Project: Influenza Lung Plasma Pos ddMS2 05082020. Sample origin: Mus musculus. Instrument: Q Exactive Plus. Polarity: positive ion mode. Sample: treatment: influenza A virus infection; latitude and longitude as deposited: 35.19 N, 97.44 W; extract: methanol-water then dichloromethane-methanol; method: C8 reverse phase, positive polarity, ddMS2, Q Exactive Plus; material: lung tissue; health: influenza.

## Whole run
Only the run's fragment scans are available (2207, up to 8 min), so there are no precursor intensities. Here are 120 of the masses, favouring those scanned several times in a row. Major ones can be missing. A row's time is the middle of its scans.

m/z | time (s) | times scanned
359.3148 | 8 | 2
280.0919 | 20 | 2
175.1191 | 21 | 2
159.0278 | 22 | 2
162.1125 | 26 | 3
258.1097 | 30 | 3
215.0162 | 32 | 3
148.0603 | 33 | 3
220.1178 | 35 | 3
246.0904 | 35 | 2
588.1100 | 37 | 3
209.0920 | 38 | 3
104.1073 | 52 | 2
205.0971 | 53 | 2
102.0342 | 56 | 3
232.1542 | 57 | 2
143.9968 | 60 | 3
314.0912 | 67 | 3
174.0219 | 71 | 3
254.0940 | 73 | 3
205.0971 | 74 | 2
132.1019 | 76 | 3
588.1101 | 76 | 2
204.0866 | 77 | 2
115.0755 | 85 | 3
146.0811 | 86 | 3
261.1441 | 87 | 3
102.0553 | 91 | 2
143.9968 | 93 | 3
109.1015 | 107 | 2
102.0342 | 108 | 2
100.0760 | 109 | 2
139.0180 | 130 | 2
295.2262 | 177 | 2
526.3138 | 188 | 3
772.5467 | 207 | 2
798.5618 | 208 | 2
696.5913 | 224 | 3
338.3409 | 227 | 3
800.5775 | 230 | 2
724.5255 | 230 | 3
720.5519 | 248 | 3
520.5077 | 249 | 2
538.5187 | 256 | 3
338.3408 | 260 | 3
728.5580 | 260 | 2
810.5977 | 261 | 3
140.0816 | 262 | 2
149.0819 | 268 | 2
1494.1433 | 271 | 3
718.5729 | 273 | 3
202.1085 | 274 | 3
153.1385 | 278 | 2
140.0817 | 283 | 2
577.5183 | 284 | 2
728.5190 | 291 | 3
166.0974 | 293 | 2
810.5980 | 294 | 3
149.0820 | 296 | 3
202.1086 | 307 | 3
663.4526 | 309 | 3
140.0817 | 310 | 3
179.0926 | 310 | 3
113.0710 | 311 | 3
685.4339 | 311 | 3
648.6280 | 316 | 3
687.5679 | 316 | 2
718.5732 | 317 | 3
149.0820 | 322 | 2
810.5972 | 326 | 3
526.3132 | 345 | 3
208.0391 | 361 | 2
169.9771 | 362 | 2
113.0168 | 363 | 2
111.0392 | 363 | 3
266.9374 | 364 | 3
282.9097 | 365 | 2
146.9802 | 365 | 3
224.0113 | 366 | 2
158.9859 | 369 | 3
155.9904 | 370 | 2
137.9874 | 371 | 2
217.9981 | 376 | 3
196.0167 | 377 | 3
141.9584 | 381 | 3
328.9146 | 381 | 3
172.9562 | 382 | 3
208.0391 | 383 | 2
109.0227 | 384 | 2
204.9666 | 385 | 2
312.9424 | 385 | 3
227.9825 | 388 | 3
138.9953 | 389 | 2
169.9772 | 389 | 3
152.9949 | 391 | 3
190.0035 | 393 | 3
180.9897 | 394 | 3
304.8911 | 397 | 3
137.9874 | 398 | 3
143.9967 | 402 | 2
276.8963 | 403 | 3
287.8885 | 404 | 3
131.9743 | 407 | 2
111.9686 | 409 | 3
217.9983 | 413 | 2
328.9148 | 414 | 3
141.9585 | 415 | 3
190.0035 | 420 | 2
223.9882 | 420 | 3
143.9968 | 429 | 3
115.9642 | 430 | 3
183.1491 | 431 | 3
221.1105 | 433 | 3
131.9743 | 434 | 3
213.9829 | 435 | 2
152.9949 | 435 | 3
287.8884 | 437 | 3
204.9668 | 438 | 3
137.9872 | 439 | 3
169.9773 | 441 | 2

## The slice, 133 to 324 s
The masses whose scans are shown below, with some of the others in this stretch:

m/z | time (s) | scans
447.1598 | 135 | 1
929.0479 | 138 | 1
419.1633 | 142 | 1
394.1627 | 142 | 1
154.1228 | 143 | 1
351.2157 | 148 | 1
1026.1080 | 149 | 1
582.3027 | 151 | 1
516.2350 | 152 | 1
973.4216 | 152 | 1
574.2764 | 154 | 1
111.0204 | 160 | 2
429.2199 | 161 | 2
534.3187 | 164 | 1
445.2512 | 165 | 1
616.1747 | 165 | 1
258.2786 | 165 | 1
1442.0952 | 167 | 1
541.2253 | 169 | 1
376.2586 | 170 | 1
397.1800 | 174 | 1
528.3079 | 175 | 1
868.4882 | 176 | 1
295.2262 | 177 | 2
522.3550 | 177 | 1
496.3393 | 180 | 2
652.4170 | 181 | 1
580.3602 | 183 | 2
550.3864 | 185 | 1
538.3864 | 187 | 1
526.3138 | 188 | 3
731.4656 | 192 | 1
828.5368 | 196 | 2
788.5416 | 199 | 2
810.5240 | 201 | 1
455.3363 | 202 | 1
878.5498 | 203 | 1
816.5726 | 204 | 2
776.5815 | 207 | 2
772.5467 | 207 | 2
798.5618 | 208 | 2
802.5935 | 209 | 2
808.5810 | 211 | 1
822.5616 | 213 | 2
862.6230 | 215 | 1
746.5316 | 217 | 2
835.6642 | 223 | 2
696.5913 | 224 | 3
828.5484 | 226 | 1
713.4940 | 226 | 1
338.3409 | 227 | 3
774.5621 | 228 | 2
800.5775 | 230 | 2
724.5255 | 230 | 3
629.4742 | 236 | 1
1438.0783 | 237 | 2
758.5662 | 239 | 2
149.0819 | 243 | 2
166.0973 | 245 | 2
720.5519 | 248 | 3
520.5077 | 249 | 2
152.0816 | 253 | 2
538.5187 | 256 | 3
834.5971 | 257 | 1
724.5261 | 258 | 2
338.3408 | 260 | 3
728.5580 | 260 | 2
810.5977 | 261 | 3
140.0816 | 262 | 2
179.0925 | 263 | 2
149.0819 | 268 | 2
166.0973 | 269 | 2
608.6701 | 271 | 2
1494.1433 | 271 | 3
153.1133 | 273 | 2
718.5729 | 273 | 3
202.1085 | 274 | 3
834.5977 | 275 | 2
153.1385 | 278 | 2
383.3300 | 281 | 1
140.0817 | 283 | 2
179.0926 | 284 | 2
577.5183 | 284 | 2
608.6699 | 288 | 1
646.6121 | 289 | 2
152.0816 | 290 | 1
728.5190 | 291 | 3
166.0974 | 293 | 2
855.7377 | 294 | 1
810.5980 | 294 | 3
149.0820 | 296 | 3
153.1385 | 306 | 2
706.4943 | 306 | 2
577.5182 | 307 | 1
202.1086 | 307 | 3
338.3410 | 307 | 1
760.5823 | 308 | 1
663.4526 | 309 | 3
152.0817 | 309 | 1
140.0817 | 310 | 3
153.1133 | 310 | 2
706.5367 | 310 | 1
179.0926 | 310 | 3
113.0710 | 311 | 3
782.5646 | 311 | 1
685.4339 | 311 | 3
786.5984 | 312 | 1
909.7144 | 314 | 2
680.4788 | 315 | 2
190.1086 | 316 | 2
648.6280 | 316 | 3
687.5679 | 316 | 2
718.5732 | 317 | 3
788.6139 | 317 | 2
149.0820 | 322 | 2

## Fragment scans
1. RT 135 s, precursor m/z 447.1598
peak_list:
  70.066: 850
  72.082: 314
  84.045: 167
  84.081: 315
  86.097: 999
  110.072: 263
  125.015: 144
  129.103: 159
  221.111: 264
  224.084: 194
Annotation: [2M+H]+ of C12H14ClNO, probably Norketamine, NC1(c2ccccc2Cl)CCCCC1=O. This ion alone may not settle the call.

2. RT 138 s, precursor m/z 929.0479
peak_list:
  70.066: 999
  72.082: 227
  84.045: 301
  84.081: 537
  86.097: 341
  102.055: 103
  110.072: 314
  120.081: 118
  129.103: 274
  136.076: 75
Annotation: Low-mass fragments fit 110.072 C5H8N3+, 86.097 C5H12N+, 84.081 C5H10N+, 84.045 C4H6NO+, 70.066 C4H8N+. Often a marker: 110.072 (histidine immonium), 86.097 (leucine or isoleucine immonium), 84.081 (lysine or pipecolate immonium); isomers are possible.

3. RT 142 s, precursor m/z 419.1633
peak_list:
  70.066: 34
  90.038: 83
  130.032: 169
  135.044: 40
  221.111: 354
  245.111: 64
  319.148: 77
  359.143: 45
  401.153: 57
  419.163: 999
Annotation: Candidate ion formulas, none certain: C21H27N2O5S+, score 0.84. The first would be C21H26N2O5S as [M+H]+. Low-mass fragments fit 70.066 C4H8N+.

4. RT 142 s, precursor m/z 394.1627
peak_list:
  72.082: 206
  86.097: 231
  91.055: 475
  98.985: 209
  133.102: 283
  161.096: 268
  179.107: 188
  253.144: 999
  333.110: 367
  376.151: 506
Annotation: Low-mass fragments fit 133.102 C10H13+, 91.055 C7H7+, 86.097 C5H12N+, 72.082 C4H10N+. Often a marker: 91.055 (benzyl or tropylium); isomers are possible.

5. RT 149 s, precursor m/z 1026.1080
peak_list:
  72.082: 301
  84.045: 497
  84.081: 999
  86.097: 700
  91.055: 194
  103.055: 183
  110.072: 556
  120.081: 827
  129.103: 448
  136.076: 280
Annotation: Low-mass fragments fit 120.081 C8H10N+, 110.072 C5H8N3+, 86.097 C5H12N+, 84.081 C5H10N+, 84.045 C4H6NO+. Often a marker: 120.081 (phenylalanine immonium), 110.072 (histidine immonium), 84.081 (lysine or pipecolate immonium); isomers are possible.

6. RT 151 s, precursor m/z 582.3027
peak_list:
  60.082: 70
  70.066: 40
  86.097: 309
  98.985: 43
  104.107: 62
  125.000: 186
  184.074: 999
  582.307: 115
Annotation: Candidate ion formulas, none certain: C26H49NO11P+, score 0.39; C31H45NNaO8+, score 0.11. Low-mass fragments fit 104.107 C5H14NO+, 86.097 C5H12N+, 60.082 C3H10N+.

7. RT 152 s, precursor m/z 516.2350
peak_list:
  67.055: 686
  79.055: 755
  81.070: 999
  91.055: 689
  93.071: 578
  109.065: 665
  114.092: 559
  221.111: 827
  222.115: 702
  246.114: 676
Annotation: Low-mass fragments fit 109.065 C7H9O+, 91.055 C7H7+, 81.070 C6H9+, 79.055 C6H7+, 67.055 C5H7+. Often a marker: 91.055 (benzyl or tropylium); isomers are possible.

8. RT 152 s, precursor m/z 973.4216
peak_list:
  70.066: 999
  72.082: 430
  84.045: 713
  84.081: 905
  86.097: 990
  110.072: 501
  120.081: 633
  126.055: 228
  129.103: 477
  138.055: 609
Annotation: Low-mass fragments fit 120.081 C8H10N+, 86.097 C5H12N+, 84.081 C5H10N+, 84.045 C4H6NO+, 70.066 C4H8N+. Often a marker: 120.081 (phenylalanine immonium), 86.097 (leucine or isoleucine immonium), 84.081 (lysine or pipecolate immonium); isomers are possible.

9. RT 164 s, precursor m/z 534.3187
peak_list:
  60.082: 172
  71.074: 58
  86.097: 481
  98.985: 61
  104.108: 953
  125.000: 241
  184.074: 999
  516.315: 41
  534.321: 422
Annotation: Likely the lipid PC 18:2 (C26H48NO8P, [M+H]+).

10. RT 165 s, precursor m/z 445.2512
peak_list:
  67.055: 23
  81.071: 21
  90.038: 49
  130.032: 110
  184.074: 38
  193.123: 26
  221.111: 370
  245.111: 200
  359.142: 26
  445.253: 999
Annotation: Candidate ion formulas, none certain: C25H37N2O3S+, score 0.37. Low-mass fragments fit 81.071 C6H9+, 67.055 C5H7+.

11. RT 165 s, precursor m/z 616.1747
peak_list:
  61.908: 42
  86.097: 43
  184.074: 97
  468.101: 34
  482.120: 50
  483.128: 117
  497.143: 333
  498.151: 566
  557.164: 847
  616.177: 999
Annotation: Candidate ion formulas, none certain: C40H26NO6+, score 0.13. Low-mass fragments fit 86.097 C5H12N+.

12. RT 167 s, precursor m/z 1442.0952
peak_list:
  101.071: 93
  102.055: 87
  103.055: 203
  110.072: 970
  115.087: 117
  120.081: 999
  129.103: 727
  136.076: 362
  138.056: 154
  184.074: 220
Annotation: Low-mass fragments fit 136.076 C8H10NO+, 129.103 C6H13N2O+, 120.081 C8H10N+, 110.072 C5H8N3+, 103.055 C8H7+. Often a marker: 136.076 (tyrosine immonium), 120.081 (phenylalanine immonium), 110.072 (histidine immonium); isomers are possible.

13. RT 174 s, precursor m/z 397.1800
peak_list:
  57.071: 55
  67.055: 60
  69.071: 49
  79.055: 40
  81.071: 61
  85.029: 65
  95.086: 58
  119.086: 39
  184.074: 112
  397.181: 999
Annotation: Low-mass fragments fit 95.086 C7H11+, 85.029 C4H5O2+, 81.071 C6H9+, 67.055 C5H7+, 57.071 C4H9+.

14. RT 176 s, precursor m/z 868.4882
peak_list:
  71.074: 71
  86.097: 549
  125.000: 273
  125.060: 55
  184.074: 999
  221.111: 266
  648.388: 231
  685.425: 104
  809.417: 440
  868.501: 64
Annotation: Losses from the precursor: C3H9N to 809.417. Low-mass fragments fit 125.060 C7H9O2+, 86.097 C5H12N+.

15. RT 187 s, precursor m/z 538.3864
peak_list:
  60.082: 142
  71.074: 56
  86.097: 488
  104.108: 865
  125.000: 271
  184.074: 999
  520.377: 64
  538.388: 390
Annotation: LPC 19:0, C27H56NO7P, [M+H]+; lysophosphatidylcholine by its class-specific fragments. Branching and the place of the chain on the backbone are not determined.

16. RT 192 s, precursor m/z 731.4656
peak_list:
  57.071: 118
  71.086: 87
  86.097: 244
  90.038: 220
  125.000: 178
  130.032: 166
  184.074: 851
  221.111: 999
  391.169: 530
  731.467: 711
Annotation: Low-mass fragments fit 86.097 C5H12N+, 71.086 C5H11+, 57.071 C4H9+.

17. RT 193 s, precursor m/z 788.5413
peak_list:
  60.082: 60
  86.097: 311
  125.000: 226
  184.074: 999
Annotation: Likely the lipid PS 36:2 (C42H78NO10P, [M+H]+).

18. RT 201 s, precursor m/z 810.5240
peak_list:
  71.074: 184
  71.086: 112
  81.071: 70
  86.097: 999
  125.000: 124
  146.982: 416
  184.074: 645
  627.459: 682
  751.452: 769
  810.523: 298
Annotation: Elutes with scan 17, and together they fit one molecule, C42H78NO10P, as [M+H]+ there and [M+Na]+ here. Likely the lipid PS 36:2 (C42H78NO10P, [M+Na]+). This ion alone may not settle the call.

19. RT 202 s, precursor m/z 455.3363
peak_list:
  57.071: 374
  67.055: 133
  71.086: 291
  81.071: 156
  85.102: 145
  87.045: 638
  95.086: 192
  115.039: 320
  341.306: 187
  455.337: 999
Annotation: Best ion formula, uncertain: C26H47O6+.

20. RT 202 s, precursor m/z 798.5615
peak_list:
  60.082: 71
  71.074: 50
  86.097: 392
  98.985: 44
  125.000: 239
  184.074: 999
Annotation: Best ion formula, uncertain: C42H82NNaO9P+. Likely class: Glycerophospholipids. This ion alone may not settle the call.

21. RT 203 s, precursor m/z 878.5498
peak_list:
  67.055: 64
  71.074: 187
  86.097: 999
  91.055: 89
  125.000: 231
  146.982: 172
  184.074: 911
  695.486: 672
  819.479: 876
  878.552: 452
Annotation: Low-mass fragments fit 91.055 C7H7+, 86.097 C5H12N+, 67.055 C5H7+.

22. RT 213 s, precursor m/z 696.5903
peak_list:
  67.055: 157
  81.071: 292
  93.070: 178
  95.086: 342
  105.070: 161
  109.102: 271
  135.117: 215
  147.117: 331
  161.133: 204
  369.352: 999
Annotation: C45H78NO4+; most likely C45H74O4 as [M+NH4]+. No structure assigned. Likely class: Steroids and steroid derivatives.

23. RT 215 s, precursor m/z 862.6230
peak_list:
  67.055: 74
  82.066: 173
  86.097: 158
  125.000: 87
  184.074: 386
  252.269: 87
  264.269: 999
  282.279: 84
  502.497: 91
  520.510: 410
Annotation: Low-mass fragments fit 86.097 C5H12N+, 82.066 C5H8N+, 67.055 C5H7+.

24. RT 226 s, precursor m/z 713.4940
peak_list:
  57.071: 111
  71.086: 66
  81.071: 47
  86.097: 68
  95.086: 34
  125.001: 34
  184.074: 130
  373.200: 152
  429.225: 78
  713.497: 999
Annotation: Low-mass fragments fit 95.086 C7H11+, 86.097 C5H12N+, 81.071 C6H9+, 71.086 C5H11+, 57.071 C4H9+.

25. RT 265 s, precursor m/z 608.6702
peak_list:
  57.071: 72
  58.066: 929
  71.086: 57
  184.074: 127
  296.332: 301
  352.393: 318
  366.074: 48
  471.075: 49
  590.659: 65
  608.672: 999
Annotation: Low-mass fragments fit 71.086 C5H11+, 58.066 C3H8N+.

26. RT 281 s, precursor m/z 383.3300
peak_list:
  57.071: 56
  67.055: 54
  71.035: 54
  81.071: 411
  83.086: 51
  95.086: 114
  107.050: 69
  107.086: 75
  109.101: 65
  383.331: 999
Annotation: Tentatively 3,5-cholestadien-7-one, CC(C)CCCC(C)C1CCC2C3C(=O)C=C4C=CCCC4(C)C3CCC12C or a related isomer (C27H42O, [M+H]+). Likely class: Steroids and steroid derivatives.
Possible structures for C27H42O [M+H]+ (probability):
- 3,5-cholestadien-7-one, CC(C)CCCC(C)C1CCC2C3C(=O)C=C4C=CCCC4(C)C3CCC12C: 23%
- CC(C)CCCC(C)C1CCC2C3=CC=C4CC(=O)CCC4(C)C3CCC21C: 20%
- CC(C)CCCC(C)C1CCC2C3=CC(=O)C4CC=CCC4(C)C3CCC21C: 6%
- something else: 51%

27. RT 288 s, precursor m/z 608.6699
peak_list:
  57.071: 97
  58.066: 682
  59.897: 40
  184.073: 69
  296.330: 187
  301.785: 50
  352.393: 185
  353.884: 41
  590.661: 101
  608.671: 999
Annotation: Candidate ion formulas, none certain: C41H86NO+, score 0.74. The first would be C41H85NO as [M+H]+. Low-mass fragments fit 58.066 C3H8N+, 57.071 C4H9+.

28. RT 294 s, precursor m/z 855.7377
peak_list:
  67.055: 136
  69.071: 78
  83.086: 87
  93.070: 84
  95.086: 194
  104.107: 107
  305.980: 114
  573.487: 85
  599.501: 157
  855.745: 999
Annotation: A weak lead: HexCer 44:2;O2, C50H95NO8, [M+NH4]+. A better scan would help confirm this.

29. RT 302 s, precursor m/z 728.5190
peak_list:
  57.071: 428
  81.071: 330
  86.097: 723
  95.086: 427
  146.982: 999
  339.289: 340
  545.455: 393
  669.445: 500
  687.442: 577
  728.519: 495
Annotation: C38H76NNaO8P+; most likely C38H76NO8P as [M+Na]+. No structure assigned. Likely class: Glycerophospholipids.

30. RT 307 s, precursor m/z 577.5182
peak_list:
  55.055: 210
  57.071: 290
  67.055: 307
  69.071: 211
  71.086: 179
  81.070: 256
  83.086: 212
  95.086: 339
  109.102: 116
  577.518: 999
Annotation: Best ion formula, uncertain: C37H69O4+.

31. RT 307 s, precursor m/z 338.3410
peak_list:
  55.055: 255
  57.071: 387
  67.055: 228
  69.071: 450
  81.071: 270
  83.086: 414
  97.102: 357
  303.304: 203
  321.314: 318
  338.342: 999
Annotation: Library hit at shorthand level: FA 22:1 amide | C22H43NO | [M+H]+. Double-bond position and branching are not determined. Class: fatty acid amide.

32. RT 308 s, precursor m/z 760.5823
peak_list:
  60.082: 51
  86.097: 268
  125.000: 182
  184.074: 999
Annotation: phosphatidylcholine; PC 34:1; C42H82NO8P; [M+H]+. Sum composition; the individual chains are not resolved.

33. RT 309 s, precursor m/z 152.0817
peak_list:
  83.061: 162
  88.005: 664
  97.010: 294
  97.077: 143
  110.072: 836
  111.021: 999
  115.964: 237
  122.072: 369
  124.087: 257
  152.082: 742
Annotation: The ion is C7H10N3O+.

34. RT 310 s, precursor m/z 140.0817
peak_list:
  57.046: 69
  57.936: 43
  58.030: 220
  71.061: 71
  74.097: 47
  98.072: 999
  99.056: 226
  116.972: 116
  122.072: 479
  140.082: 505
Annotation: The ion is C6H10N3O+.

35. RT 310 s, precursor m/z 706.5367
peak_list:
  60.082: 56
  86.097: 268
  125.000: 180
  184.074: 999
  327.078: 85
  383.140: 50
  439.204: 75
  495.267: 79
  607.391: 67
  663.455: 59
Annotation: phosphatidylcholine; PC 30:0; C38H76NO8P; [M+H]+.

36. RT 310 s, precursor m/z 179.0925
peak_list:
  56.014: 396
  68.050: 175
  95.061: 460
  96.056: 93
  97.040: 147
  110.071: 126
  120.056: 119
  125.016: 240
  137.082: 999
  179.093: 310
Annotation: The ion is C8H11N4O+. Likely class: Azoles.

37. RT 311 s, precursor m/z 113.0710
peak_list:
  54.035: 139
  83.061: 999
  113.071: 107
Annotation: The ion is C5H9N2O+.

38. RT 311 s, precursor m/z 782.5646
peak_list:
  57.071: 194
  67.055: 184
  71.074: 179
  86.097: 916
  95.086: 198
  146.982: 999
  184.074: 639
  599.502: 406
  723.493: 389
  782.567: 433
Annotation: Best ion formula, uncertain: C42H82NNaO8P+. Likely class: Glycerophospholipids.

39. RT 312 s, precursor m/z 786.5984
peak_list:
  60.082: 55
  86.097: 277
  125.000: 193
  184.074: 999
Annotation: phosphatidylcholine; PC 36:2; C44H84NO8P; [M+H]+. Only the total of carbons and double bonds is known.

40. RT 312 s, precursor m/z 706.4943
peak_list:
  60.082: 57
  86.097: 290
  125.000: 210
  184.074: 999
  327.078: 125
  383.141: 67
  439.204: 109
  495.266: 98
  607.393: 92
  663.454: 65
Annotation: Low-mass fragments fit 86.097 C5H12N+, 60.082 C3H10N+.

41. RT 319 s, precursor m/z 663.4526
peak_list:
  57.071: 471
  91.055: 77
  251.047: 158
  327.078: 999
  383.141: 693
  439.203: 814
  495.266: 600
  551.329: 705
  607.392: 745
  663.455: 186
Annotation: Losses from the precursor: C4H8 to 607.392. Low-mass fragments fit 91.055 C7H7+, 57.071 C4H9+.

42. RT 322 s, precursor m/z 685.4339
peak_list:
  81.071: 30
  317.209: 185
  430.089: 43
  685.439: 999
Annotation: The ion is C42H63NaO4P+. This ion alone may not settle the call.

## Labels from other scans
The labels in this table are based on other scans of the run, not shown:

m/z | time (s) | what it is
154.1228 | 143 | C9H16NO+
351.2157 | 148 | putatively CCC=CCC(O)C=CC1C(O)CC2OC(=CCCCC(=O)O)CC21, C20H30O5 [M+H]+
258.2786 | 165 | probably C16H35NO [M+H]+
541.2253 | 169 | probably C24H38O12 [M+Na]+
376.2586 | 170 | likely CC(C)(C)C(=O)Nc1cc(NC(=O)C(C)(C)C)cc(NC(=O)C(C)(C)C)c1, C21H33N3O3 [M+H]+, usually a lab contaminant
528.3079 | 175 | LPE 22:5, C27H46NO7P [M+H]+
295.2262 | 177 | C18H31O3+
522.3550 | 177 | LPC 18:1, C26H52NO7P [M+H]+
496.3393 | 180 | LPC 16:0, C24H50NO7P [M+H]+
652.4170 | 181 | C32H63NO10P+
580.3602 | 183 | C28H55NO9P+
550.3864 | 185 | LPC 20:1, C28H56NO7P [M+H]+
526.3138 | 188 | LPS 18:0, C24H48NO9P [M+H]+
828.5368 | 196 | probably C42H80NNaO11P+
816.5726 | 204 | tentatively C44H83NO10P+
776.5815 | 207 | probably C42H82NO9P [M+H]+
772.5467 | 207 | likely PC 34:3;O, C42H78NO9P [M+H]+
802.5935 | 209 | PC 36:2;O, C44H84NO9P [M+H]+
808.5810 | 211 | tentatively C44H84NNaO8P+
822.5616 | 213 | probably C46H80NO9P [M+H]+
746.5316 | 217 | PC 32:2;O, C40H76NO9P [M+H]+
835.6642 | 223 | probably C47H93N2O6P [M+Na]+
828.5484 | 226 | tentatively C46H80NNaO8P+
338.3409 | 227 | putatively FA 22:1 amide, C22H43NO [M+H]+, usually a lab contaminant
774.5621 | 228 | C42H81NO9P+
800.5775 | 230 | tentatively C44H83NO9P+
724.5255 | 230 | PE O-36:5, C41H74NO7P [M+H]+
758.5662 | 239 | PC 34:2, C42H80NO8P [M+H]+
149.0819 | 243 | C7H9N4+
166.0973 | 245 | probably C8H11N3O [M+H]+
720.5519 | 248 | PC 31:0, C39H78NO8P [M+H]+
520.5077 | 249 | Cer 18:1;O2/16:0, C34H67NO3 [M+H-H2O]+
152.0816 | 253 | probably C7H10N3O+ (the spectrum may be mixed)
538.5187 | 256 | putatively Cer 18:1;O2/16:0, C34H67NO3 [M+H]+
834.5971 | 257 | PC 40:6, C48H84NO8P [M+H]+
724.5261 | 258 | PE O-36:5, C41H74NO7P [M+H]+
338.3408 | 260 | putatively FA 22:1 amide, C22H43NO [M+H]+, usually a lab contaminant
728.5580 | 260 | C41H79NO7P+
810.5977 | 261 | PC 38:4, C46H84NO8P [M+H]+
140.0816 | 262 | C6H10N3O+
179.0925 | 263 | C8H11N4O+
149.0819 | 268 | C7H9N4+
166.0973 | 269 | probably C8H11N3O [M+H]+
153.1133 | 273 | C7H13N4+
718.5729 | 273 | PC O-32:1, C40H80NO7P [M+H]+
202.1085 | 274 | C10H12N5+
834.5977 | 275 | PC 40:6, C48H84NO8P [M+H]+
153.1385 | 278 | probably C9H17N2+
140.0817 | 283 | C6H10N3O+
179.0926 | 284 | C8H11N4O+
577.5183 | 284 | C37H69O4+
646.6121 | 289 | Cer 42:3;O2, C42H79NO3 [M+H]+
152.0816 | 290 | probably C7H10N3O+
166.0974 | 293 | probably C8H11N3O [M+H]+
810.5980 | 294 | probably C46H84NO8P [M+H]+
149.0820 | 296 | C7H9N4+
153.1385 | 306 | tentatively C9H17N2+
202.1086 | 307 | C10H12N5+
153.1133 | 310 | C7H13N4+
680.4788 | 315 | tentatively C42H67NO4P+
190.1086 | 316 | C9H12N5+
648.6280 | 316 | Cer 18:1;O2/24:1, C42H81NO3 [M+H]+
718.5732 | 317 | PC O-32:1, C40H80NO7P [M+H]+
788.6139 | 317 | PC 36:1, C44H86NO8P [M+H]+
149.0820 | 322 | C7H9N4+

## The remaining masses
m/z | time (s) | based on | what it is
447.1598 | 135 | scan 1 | likely Norketamine, C12H14ClNO [2M+H]+
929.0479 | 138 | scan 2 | unlabelled
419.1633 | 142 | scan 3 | unlabelled
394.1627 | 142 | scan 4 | unlabelled
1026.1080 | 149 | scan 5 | unlabelled
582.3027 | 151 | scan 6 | unlabelled
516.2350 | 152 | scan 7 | unlabelled
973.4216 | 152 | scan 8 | unlabelled
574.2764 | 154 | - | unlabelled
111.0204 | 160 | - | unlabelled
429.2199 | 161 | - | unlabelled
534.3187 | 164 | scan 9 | likely PC 18:2, C26H48NO8P [M+H]+
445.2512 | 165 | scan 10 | unlabelled
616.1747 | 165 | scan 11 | unlabelled
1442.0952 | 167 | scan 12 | unlabelled
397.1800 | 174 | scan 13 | unlabelled
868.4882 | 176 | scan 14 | unlabelled
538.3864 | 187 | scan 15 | LPC 19:0, C27H56NO7P [M+H]+
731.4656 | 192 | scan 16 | unlabelled
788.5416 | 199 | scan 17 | likely PS 36:2, C42H78NO10P [M+H]+
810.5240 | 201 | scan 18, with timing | probably [M+Na]+ of the molecule that gives 788.5416 (likely PS 36:2)
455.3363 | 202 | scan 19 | tentatively C26H47O6+
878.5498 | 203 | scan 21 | unlabelled
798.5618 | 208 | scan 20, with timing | probably [M+Na]+ of the molecule that gives 776.5815 (C42H82NO9P)
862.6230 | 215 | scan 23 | unlabelled
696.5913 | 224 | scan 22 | probably C45H74O4 [M+NH4]+
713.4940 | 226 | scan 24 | unlabelled
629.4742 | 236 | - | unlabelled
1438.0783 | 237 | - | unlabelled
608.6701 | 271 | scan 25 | unlabelled
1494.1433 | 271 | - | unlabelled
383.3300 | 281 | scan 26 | tentatively 3,5-cholestadien-7-one or an isomer, C27H42O [M+H]+
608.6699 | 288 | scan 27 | unlabelled
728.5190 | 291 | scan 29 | probably C38H76NO8P [M+Na]+
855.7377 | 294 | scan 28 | tentatively HexCer 44:2;O2, C50H95NO8 [M+NH4]+
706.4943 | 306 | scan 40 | unlabelled
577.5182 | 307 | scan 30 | tentatively C37H69O4+
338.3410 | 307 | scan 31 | putatively FA 22:1 amide, C22H43NO [M+H]+, usually a lab contaminant
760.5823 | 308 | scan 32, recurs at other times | PC 34:1, C42H82NO8P [M+H]+ (perhaps background, or a peak's tail)
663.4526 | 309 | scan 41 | unlabelled
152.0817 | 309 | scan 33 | probably C7H10N3O+
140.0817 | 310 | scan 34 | C6H10N3O+
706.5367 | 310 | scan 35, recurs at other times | PC 30:0, C38H76NO8P [M+H]+ (perhaps background, or a peak's tail)
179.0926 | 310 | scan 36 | C8H11N4O+
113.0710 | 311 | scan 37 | C5H9N2O+
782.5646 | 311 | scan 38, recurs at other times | tentatively C42H82NNaO8P+ (perhaps background, or a peak's tail)
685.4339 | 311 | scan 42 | probably C42H63NaO4P+
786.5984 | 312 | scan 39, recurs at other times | PC 36:2, C44H84NO8P [M+H]+ (perhaps background, or a peak's tail)
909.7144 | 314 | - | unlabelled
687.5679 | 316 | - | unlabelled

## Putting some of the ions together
- At 199 s, 2 masses probably come from one molecule, likely PS 36:2 (C42H78NO10P): 788.5416 [M+H]+ and 810.5240 [M+Na]+.
- At 207 s, 2 masses probably come from one molecule, C42H82NO9P: 776.5815 [M+H]+ and 798.5618 [M+Na]+.